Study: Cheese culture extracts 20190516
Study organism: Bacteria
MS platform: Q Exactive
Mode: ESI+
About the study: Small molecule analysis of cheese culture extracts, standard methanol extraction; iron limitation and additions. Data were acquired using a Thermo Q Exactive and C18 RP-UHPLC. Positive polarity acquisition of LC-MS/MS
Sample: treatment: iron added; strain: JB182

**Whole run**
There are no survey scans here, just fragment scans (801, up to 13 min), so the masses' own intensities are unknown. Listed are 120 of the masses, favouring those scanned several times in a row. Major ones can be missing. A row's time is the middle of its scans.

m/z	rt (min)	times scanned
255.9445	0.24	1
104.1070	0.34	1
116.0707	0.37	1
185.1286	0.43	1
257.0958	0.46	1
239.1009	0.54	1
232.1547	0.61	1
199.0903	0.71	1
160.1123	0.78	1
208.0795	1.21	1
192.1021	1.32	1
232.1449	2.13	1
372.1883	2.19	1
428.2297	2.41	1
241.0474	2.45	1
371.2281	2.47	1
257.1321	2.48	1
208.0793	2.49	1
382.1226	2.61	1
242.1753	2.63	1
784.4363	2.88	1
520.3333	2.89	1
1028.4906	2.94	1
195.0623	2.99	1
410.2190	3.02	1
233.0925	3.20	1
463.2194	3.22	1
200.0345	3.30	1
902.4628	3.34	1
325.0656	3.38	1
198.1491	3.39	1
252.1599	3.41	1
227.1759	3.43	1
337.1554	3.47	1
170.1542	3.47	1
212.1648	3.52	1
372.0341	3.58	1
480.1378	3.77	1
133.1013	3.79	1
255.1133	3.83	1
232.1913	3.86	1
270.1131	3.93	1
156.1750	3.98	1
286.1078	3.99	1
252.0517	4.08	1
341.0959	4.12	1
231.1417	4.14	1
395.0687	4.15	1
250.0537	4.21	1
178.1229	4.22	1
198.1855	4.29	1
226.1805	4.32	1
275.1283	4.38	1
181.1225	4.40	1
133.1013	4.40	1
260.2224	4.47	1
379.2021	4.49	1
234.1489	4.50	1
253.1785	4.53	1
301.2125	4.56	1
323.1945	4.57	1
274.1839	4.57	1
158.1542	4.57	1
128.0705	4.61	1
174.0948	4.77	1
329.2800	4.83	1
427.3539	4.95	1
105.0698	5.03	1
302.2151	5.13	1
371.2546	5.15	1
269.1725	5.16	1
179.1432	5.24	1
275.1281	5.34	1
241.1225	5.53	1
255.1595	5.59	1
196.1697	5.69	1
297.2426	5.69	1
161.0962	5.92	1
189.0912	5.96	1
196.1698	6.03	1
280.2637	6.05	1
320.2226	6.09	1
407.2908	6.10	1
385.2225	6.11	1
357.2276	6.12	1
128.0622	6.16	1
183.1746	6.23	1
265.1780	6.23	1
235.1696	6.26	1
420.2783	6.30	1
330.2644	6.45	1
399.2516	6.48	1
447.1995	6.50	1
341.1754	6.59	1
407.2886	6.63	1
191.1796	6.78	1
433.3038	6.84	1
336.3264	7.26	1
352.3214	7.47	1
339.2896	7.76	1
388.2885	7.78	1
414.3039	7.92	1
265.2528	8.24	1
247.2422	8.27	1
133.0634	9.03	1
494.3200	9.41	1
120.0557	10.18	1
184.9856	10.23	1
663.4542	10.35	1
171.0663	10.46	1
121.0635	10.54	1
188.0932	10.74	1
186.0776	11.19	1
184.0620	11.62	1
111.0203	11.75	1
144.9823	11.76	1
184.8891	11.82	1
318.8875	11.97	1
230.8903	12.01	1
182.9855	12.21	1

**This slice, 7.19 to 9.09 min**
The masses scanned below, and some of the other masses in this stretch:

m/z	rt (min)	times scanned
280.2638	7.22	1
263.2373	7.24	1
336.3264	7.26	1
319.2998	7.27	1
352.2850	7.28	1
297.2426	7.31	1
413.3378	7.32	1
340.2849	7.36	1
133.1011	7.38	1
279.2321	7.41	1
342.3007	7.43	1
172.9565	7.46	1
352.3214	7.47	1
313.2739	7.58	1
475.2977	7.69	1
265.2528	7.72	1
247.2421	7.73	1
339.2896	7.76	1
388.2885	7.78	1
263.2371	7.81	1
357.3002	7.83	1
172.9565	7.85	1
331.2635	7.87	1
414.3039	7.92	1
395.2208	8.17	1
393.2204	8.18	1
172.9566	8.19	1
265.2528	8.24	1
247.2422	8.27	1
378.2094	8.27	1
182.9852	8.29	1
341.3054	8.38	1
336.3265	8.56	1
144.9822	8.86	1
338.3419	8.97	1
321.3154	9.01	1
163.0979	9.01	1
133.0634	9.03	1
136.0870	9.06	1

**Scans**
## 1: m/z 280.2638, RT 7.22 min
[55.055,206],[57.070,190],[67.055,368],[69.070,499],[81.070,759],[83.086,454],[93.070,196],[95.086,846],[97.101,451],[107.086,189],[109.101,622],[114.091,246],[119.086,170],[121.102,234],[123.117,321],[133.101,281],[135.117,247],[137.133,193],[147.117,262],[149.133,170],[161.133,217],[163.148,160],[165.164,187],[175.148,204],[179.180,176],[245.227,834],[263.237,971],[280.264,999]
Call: A weak lead: FA 18:2 amide, C18H33NO, [M+H]+.
Fragment ions: 55.055: C4H7+ | 57.070: C4H9+ | 67.055: C5H7+ | 69.070: C5H9+ | 81.070: C6H9+ | 83.086: C6H11+ | 93.070: C7H9+ | 95.086: C7H11+ | 97.101: C7H13+ | 107.086: C8H11+ | 109.101: C8H13+ | 114.091: C6H12NO+ | 119.086: C9H11+ | 121.102: C9H13+ | 123.117: C9H15+ | 133.101: C10H13+ | 135.117: C10H15+ | 137.133: C10H17+ | 147.117: C11H15+ | 149.133: C11H17+ | 163.148: C12H19+ | 165.164: C12H21+ | 179.180: C13H23+ | 245.227: C18H29+ | 263.237: C18H31O+ | 280.264: C18H34NO+ precursor

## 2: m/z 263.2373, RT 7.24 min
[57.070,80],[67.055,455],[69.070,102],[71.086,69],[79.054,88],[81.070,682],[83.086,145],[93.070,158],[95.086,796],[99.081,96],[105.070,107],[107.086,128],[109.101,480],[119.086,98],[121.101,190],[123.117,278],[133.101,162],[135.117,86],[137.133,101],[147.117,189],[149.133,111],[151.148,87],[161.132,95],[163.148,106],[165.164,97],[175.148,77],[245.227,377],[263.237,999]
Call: Comes out with scan 1, and together they fit one molecule, C18H33NO, as [M+H]+ there and [M+H-NH3]+ here. So this ion is probably C18H31O+.
Fragment ions: 57.070: C4H9+ | 67.055: C5H7+ | 69.070: C5H9+ | 71.086: C5H11+ | 79.054: C6H7+ | 81.070: C6H9+ | 83.086: C6H11+ | 93.070: C7H9+ | 95.086: C7H11+ | 99.081: C6H11O+ | 105.070: C8H9+ | 107.086: C8H11+ | 109.101: C8H13+ | 119.086: C9H11+ | 121.101: C9H13+ | 123.117: C9H15+ | 133.101: C10H13+ | 135.117: C10H15+ | 137.133: C10H17+ | 147.117: C11H15+ | 149.133: C11H17+ | 151.148: C11H19+ | 161.132: C12H17+ | 163.148: C12H19+ | 165.164: C12H21+ | 175.148: C13H19+ | 245.227: C18H29+ | 263.237: C18H31O+ precursor

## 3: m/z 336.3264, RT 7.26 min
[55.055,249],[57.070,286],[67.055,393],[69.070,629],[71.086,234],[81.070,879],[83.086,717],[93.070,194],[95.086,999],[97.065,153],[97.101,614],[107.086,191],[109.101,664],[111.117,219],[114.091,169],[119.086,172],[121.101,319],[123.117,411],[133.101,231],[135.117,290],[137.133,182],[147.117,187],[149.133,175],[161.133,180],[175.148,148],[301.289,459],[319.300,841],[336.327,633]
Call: Likely formula C22H41NO ([M+H]+, ion C22H42NO+).
Fragment ions: 55.055: C4H7+ | 57.070: C4H9+ | 67.055: C5H7+ | 69.070: C5H9+ | 71.086: C5H11+ | 81.070: C6H9+ | 83.086: C6H11+ | 93.070: C7H9+ | 95.086: C7H11+ | 97.065: C6H9O+ | 97.101: C7H13+ | 107.086: C8H11+ | 109.101: C8H13+ | 111.117: C8H15+ | 114.091: C6H12NO+ | 119.086: C9H11+ | 121.101: C9H13+ | 123.117: C9H15+ | 133.101: C10H13+ | 135.117: C10H15+ | 137.133: C10H17+ | 147.117: C11H15+ | 149.133: C11H17+ | 161.133: C12H17+ | 175.148: C13H19+ | 301.289: C22H37+ | 319.300: C22H39O+ | 336.327: C22H42NO+ precursor

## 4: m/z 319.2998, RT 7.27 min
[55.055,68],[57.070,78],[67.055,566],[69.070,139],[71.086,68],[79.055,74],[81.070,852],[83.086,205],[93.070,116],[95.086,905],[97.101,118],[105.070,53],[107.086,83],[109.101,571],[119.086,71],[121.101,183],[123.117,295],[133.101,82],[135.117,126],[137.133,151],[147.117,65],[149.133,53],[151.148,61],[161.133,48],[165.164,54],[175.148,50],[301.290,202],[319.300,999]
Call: Appears at about the same time as scan 3, and together they fit one molecule, C22H41NO, as [M+H]+ there and [M+H-NH3]+ here. That would make the ion C22H39O+.
Fragment ions: 55.055: C4H7+ | 57.070: C4H9+ | 67.055: C5H7+ | 69.070: C5H9+ | 71.086: C5H11+ | 79.055: C6H7+ | 81.070: C6H9+ | 83.086: C6H11+ | 93.070: C7H9+ | 95.086: C7H11+ | 97.101: C7H13+ | 105.070: C8H9+ | 107.086: C8H11+ | 109.101: C8H13+ | 119.086: C9H11+ | 121.101: C9H13+ | 123.117: C9H15+ | 133.101: C10H13+ | 135.117: C10H15+ | 137.133: C10H17+ | 147.117: C11H15+ | 149.133: C11H17+ | 151.148: C11H19+ | 161.133: C12H17+ | 165.164: C12H21+ | 175.148: C13H19+ | 301.290: C22H37+ | 319.300: C22H39O+ precursor

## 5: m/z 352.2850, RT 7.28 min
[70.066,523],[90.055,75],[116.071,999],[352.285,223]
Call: Likely formula C21H37NO3 ([M+H]+, ion C21H38NO3+).
Fragment ions: 70.066: C4H8N+ | 90.055: C3H8NO2+ | 116.071: C5H10NO2+ | 352.285: C21H38NO3+ precursor

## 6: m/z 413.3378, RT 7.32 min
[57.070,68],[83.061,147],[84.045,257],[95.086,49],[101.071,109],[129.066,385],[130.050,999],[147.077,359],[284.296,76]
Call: [M+H]+ of C23H44N2O4; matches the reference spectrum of CCCCCCCCCCCCCCCCCC(=O)NC(CCC(N)=O)C(=O)O. The spectrum does not place double bonds or branches.
Fragment ions: 57.070: C4H9+ | 83.061: C4H7N2+ | 84.045: C4H6NO+ | 95.086: C7H11+ | 101.071: C4H9N2O+ | 129.066: C5H9N2O2+ | 130.050: C5H8NO3+ | 147.077: C5H11N2O3+ | 284.296: C18H38NO+

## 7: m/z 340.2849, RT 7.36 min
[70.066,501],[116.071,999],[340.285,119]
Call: Likely formula C20H37NO3 ([M+H]+, ion C20H38NO3+).
Candidates for C20H37NO3 [M+H]+, with the chance of each: 1-pentadecanoylpyrrolidine-2-carboxylic acid, CCCCCCCCCCCCCCC(=O)N1CCCC1C(=O)O (in silico): 6% | CCCCCCCCC(C)CC(C)CC(=O)N1CCCC1C(=O)O (in silico): 4% | not listed: 90%
Fragment ions: 70.066: C4H8N+ | 116.071: C5H10NO2+ | 340.285: C20H38NO3+ precursor

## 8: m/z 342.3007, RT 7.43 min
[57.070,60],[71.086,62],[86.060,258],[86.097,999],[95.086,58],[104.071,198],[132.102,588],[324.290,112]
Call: [M+H]+, C20H39NO3, CCCCCCCCCCCCCC(=O)NC(CC(C)C)C(=O)O, Leu-C14:0 [level 2] Chain, branch and double-bond positions are not determined.
Fragment ions: 57.070: C4H9+ | 71.086: C5H11+ | 86.060: C4H8NO+ | 86.097: C5H12N+ | 95.086: C7H11+ | 104.071: C4H10NO2+ | 132.102: C6H14NO2+

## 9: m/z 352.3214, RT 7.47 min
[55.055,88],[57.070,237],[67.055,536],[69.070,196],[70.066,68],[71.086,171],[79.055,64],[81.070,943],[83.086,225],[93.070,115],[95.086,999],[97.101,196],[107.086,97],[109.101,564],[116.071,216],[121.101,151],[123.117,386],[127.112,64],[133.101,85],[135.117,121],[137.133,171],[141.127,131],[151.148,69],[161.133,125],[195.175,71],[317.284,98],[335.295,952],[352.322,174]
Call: The ion is C22H42NO2+.
Fragment ions: 55.055: C4H7+ | 57.070: C4H9+ | 67.055: C5H7+ | 69.070: C5H9+ | 71.086: C5H11+ | 79.055: C6H7+ | 81.070: C6H9+ | 83.086: C6H11+ | 93.070: C7H9+ | 95.086: C7H11+ | 97.101: C7H13+ | 107.086: C8H11+ | 109.101: C8H13+ | 121.101: C9H13+ | 123.117: C9H15+ | 127.112: C8H15O+ | 133.101: C10H13+ | 135.117: C10H15+ | 137.133: C10H17+ | 141.127: C9H17O+ | 151.148: C11H19+ | 161.133: C12H17+ | 195.175: C13H23O+ | 317.284: C22H37O+ | 335.295: C22H39O2+ | 352.322: C22H42NO2+ precursor

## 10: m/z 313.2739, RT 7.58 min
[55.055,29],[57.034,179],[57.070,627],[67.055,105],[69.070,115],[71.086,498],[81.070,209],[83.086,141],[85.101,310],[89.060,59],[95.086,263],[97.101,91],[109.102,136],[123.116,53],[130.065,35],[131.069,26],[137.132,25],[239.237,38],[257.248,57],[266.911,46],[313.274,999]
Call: The ion is C19H37O3+. Likely class: Glycerolipids.
Fragment ions: 55.055: C4H7+ | 57.034: C3H5O+ | 57.070: C4H9+ | 67.055: C5H7+ | 69.070: C5H9+ | 71.086: C5H11+ | 81.070: C6H9+ | 83.086: C6H11+ | 85.101: C6H13+ | 95.086: C7H11+ | 97.101: C7H13+ | 109.102: C8H13+ | 123.116: C9H15+ | 137.132: C10H17+ | 239.237: C16H31O+ | 257.248: C16H33O2+ | 313.274: C19H37O3+ precursor

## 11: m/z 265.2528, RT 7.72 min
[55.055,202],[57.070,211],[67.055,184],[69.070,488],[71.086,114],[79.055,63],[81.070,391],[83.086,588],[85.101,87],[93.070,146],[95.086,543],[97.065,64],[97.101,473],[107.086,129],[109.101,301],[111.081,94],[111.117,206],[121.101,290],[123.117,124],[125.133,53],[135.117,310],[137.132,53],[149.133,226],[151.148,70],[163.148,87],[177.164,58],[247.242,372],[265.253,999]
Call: The ion is C18H33O+.
Fragment ions: 55.055: C4H7+ | 57.070: C4H9+ | 67.055: C5H7+ | 69.070: C5H9+ | 71.086: C5H11+ | 79.055: C6H7+ | 81.070: C6H9+ | 83.086: C6H11+ | 85.101: C6H13+ | 93.070: C7H9+ | 95.086: C7H11+ | 97.065: C6H9O+ | 97.101: C7H13+ | 107.086: C8H11+ | 109.101: C8H13+ | 111.081: C7H11O+ | 111.117: C8H15+ | 121.101: C9H13+ | 123.117: C9H15+ | 125.133: C9H17+ | 135.117: C10H15+ | 137.132: C10H17+ | 149.133: C11H17+ | 151.148: C11H19+ | 163.148: C12H19+ | 177.164: C13H21+ | 247.242: C18H31+ | 265.253: C18H33O+ precursor

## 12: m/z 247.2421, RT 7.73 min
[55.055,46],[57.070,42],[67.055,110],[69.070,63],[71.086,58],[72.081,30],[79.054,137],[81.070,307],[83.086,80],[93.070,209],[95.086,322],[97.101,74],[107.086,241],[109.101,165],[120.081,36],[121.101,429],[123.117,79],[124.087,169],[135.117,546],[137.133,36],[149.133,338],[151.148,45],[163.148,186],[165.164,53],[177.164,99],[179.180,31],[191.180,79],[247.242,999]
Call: The ion is C18H31+.
Fragment ions: 55.055: C4H7+ | 57.070: C4H9+ | 67.055: C5H7+ | 69.070: C5H9+ | 71.086: C5H11+ | 79.054: C6H7+ | 81.070: C6H9+ | 83.086: C6H11+ | 93.070: C7H9+ | 95.086: C7H11+ | 97.101: C7H13+ | 107.086: C8H11+ | 109.101: C8H13+ | 121.101: C9H13+ | 123.117: C9H15+ | 135.117: C10H15+ | 137.133: C10H17+ | 149.133: C11H17+ | 151.148: C11H19+ | 163.148: C12H19+ | 165.164: C12H21+ | 177.164: C13H21+ | 179.180: C13H23+ | 191.180: C14H23+ | 247.242: C18H31+ precursor

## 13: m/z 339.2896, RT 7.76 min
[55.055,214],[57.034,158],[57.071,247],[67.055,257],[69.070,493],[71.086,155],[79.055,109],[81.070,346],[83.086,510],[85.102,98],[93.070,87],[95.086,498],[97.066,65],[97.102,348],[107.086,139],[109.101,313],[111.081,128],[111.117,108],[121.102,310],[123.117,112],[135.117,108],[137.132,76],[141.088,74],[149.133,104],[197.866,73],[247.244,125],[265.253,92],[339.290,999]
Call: The ion is C21H39O3+.
Fragment ions: 55.055: C4H7+ | 57.034: C3H5O+ | 57.071: C4H9+ | 67.055: C5H7+ | 69.070: C5H9+ | 71.086: C5H11+ | 79.055: C6H7+ | 81.070: C6H9+ | 83.086: C6H11+ | 85.102: C6H13+ | 93.070: C7H9+ | 95.086: C7H11+ | 97.066: C6H9O+ | 97.102: C7H13+ | 107.086: C8H11+ | 109.101: C8H13+ | 111.081: C7H11O+ | 111.117: C8H15+ | 121.102: C9H13+ | 123.117: C9H15+ | 135.117: C10H15+ | 137.132: C10H17+ | 149.133: C11H17+ | 265.253: C18H33O+ | 339.290: C21H39O3+ precursor

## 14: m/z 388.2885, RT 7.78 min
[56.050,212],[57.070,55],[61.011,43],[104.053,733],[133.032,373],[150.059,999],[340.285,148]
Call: Putatively Met-C16:0 (C21H41NO3S, [M+H]+): CCCCCCCCCCCCCCCC(=O)NC(CCSC)C(=O)O The spectrum does not place double bonds or branches.
Fragment ions: 56.050: C3H6N+ | 57.070: C4H9+ | 61.011: C2H5S+ | 104.053: C4H10NS+ | 133.032: C5H9O2S+ | 150.059: C5H12NO2S+ | 340.285: C20H38NO3+

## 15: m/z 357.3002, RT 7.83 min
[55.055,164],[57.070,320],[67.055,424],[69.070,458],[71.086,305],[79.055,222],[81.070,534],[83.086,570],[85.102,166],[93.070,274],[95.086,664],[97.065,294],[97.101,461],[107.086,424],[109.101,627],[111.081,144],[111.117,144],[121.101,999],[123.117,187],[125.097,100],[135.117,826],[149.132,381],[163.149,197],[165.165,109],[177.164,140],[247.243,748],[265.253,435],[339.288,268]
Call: A weak lead: MG 18:1, C21H40O4, [M+H]+.
Fragment ions: 55.055: C4H7+ | 57.070: C4H9+ | 67.055: C5H7+ | 69.070: C5H9+ | 71.086: C5H11+ | 79.055: C6H7+ | 81.070: C6H9+ | 83.086: C6H11+ | 85.102: C6H13+ | 93.070: C7H9+ | 95.086: C7H11+ | 97.065: C6H9O+ | 97.101: C7H13+ | 107.086: C8H11+ | 109.101: C8H13+ | 111.081: C7H11O+ | 111.117: C8H15+ | 121.101: C9H13+ | 123.117: C9H15+ | 125.097: C8H13O+ | 135.117: C10H15+ | 149.132: C11H17+ | 163.149: C12H19+ | 177.164: C13H21+ | 247.243: C18H31+ | 265.253: C18H33O+

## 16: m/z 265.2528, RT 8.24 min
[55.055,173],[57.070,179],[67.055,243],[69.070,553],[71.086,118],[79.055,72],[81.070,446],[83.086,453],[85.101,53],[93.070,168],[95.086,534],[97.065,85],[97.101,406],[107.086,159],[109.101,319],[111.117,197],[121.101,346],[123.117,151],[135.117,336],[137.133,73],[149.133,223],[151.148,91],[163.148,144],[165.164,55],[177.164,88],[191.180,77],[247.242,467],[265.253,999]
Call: FA 18:1, C18H34O2, [M+H-H2O]+ (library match). Double-bond position and branching are not determined.
Fragment ions: 55.055: C4H7+ | 57.070: C4H9+ | 67.055: C5H7+ | 69.070: C5H9+ | 71.086: C5H11+ | 79.055: C6H7+ | 81.070: C6H9+ | 83.086: C6H11+ | 85.101: C6H13+ | 93.070: C7H9+ | 95.086: C7H11+ | 97.065: C6H9O+ | 97.101: C7H13+ | 107.086: C8H11+ | 109.101: C8H13+ | 111.117: C8H15+ | 121.101: C9H13+ | 123.117: C9H15+ | 135.117: C10H15+ | 137.133: C10H17+ | 149.133: C11H17+ | 151.148: C11H19+ | 163.148: C12H19+ | 165.164: C12H21+ | 177.164: C13H21+ | 191.180: C14H23+ | 247.242: C18H31+ | 265.253: C18H33O+ precursor

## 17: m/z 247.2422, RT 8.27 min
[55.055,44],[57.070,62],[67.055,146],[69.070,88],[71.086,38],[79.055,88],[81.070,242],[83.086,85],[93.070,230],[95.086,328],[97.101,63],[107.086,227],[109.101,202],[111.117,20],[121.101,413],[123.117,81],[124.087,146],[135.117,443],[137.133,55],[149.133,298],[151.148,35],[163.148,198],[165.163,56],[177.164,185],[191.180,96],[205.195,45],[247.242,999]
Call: Comes out with scan 16, and together they fit one molecule, C18H34O2, as [M+H-H2O]+ there and [M+H-2H2O]+ here. So this ion is probably C18H31+.
Fragment ions: 55.055: C4H7+ | 57.070: C4H9+ | 67.055: C5H7+ | 69.070: C5H9+ | 71.086: C5H11+ | 79.055: C6H7+ | 81.070: C6H9+ | 83.086: C6H11+ | 93.070: C7H9+ | 95.086: C7H11+ | 97.101: C7H13+ | 107.086: C8H11+ | 109.101: C8H13+ | 111.117: C8H15+ | 121.101: C9H13+ | 123.117: C9H15+ | 135.117: C10H15+ | 137.133: C10H17+ | 149.133: C11H17+ | 151.148: C11H19+ | 163.148: C12H19+ | 165.163: C12H21+ | 177.164: C13H21+ | 191.180: C14H23+ | 205.195: C15H25+ | 247.242: C18H31+ precursor

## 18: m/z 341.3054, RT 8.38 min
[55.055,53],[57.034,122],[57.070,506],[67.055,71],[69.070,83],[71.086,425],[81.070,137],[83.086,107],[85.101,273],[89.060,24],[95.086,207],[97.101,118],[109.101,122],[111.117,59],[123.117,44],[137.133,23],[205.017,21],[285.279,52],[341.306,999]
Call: The ion is C21H41O3+. Likely class: Glycerolipids.
Fragment ions: 55.055: C4H7+ | 57.034: C3H5O+ | 57.070: C4H9+ | 67.055: C5H7+ | 69.070: C5H9+ | 71.086: C5H11+ | 81.070: C6H9+ | 83.086: C6H11+ | 85.101: C6H13+ | 95.086: C7H11+ | 97.101: C7H13+ | 109.101: C8H13+ | 111.117: C8H15+ | 123.117: C9H15+ | 137.133: C10H17+ | 285.279: C18H37O2+ | 341.306: C21H41O3+ precursor

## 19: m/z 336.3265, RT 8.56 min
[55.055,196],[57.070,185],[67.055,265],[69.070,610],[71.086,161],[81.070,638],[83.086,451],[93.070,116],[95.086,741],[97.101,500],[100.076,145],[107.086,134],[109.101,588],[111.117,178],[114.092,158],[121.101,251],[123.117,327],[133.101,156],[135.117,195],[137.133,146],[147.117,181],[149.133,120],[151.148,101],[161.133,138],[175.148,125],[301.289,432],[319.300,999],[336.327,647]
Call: A weak lead: FA 22:2 amide, C22H41NO, [M+H]+.
Fragment ions: 55.055: C4H7+ | 57.070: C4H9+ | 67.055: C5H7+ | 69.070: C5H9+ | 71.086: C5H11+ | 81.070: C6H9+ | 83.086: C6H11+ | 93.070: C7H9+ | 95.086: C7H11+ | 97.101: C7H13+ | 100.076: C5H10NO+ | 107.086: C8H11+ | 109.101: C8H13+ | 111.117: C8H15+ | 114.092: C6H12NO+ | 121.101: C9H13+ | 123.117: C9H15+ | 133.101: C10H13+ | 135.117: C10H15+ | 137.133: C10H17+ | 147.117: C11H15+ | 149.133: C11H17+ | 151.148: C11H19+ | 161.133: C12H17+ | 175.148: C13H19+ | 301.289: C22H37+ | 319.300: C22H39O+ | 336.327: C22H42NO+ precursor

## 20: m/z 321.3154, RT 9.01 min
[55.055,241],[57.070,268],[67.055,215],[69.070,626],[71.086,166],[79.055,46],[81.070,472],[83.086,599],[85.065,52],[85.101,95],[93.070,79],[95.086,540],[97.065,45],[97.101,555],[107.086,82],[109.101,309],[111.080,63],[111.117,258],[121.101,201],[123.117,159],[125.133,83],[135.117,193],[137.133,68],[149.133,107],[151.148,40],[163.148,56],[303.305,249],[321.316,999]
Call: The ion is C22H41O+.
Fragment ions: 55.055: C4H7+ | 57.070: C4H9+ | 67.055: C5H7+ | 69.070: C5H9+ | 71.086: C5H11+ | 79.055: C6H7+ | 81.070: C6H9+ | 83.086: C6H11+ | 85.065: C5H9O+ | 85.101: C6H13+ | 93.070: C7H9+ | 95.086: C7H11+ | 97.065: C6H9O+ | 97.101: C7H13+ | 107.086: C8H11+ | 109.101: C8H13+ | 111.080: C7H11O+ | 111.117: C8H15+ | 121.101: C9H13+ | 123.117: C9H15+ | 125.133: C9H17+ | 135.117: C10H15+ | 137.133: C10H17+ | 149.133: C11H17+ | 151.148: C11H19+ | 163.148: C12H19+ | 303.305: C22H39+ | 321.316: C22H41O+ precursor

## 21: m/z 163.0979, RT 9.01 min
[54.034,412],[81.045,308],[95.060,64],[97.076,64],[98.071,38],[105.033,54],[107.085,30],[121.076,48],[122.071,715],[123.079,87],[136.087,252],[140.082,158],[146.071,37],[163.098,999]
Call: The ion is C8H11N4+.
Fragment ions: 54.034: C3H4N+ | 81.045: C4H5N2+ | 95.060: C5H7N2+ | 97.076: C5H9N2+ | 98.071: C4H8N3+ | 121.076: C7H9N2+ | 122.071: C6H8N3+ | 123.079: C6H9N3+• | 136.087: C7H10N3+ | 146.071: C8H8N3+ | 163.098: C8H11N4+ precursor

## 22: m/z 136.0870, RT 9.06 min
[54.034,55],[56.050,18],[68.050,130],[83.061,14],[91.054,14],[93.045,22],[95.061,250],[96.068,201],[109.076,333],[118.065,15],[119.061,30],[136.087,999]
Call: The ion is C7H10N3+.
Fragment ions: 54.034: C3H4N+ | 56.050: C3H6N+ | 68.050: C4H6N+ | 83.061: C4H7N2+ | 93.045: C5H5N2+ | 95.061: C5H7N2+ | 109.076: C6H9N2+ | 119.061: C7H7N2+ | 136.087: C7H10N3+ precursor

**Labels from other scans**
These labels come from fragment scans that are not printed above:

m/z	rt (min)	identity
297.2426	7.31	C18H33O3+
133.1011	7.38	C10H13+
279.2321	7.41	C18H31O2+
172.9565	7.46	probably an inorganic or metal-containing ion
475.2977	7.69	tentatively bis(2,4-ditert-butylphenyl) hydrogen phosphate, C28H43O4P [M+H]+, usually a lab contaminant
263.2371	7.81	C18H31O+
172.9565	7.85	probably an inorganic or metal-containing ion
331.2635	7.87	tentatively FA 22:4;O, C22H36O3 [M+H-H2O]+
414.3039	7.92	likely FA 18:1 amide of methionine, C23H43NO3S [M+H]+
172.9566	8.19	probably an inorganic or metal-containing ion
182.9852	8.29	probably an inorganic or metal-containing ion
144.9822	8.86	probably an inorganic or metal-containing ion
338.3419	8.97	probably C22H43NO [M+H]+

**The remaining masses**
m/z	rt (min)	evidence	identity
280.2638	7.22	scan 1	tentatively FA 18:2 amide, C18H33NO [M+H]+
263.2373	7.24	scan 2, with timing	probably [M+H-NH3]+ of the molecule that gives 280.2638 (tentatively FA 18:2 amide)
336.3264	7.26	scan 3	probably C22H41NO [M+H]+
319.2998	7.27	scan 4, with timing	probably [M+H-NH3]+ of the molecule that gives 336.3264 (C22H41NO)
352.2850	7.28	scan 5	probably C21H37NO3 [M+H]+
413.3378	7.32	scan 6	putatively CCCCCCCCCCCCCCCCCC(=O)NC(CCC(N)=O)C(=O)O or an isomer, C23H44N2O4 [M+H]+
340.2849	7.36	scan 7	probably C20H37NO3 [M+H]+
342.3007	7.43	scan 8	putatively Leu-C14:0 or an isomer, C20H39NO3 [M+H]+
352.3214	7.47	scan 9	C22H42NO2+
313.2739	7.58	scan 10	C19H37O3+
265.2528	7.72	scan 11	C18H33O+
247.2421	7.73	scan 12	C18H31+
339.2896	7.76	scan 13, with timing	probably [M+H-H2O]+ of the molecule that gives 357.3002 (tentatively MG 18:1)
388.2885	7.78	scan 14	putatively Met-C16:0 or an isomer, C21H41NO3S [M+H]+
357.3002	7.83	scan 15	tentatively MG 18:1, C21H40O4 [M+H]+
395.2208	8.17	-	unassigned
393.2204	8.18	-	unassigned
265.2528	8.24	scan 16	putatively FA 18:1, C18H34O2 [M+H-H2O]+
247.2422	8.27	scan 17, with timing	probably [M+H-2H2O]+ of the molecule that gives 265.2528 (putatively FA 18:1)
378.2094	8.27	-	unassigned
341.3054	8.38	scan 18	C21H41O3+
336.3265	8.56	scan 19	tentatively FA 22:2 amide, C22H41NO [M+H]+, usually a lab contaminant
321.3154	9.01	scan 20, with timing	probably [M+H-NH3]+ of the molecule that gives 338.3419 (C22H43NO)
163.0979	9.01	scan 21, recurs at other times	C8H11N4+ (perhaps background, or a peak's tail)
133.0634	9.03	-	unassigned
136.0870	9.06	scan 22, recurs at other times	C7H10N3+ (perhaps background, or a peak's tail)

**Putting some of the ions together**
- At 7.22 min, 2 masses probably come from one molecule, tentatively FA 18:2 amide (C18H33NO): 280.2638 [M+H]+ and 263.2373 [M+H-NH3]+.
- At 7.26 min, 2 masses probably come from one molecule, C22H41NO: 336.3264 [M+H]+ and 319.2998 [M+H-NH3]+.
- At 7.83 min, 2 masses probably come from one molecule, tentatively MG 18:1 (C21H40O4): 357.3002 [M+H]+ and 339.2896 [M+H-H2O]+.
- At 8.24 min, 2 masses probably come from one molecule, putatively FA 18:1 (C18H34O2): 265.2528 [M+H-H2O]+ and 247.2422 [M+H-2H2O]+.
- At 8.97 min, 2 masses probably come from one molecule, C22H43NO: 338.3419 [M+H]+ and 321.3154 [M+H-NH3]+.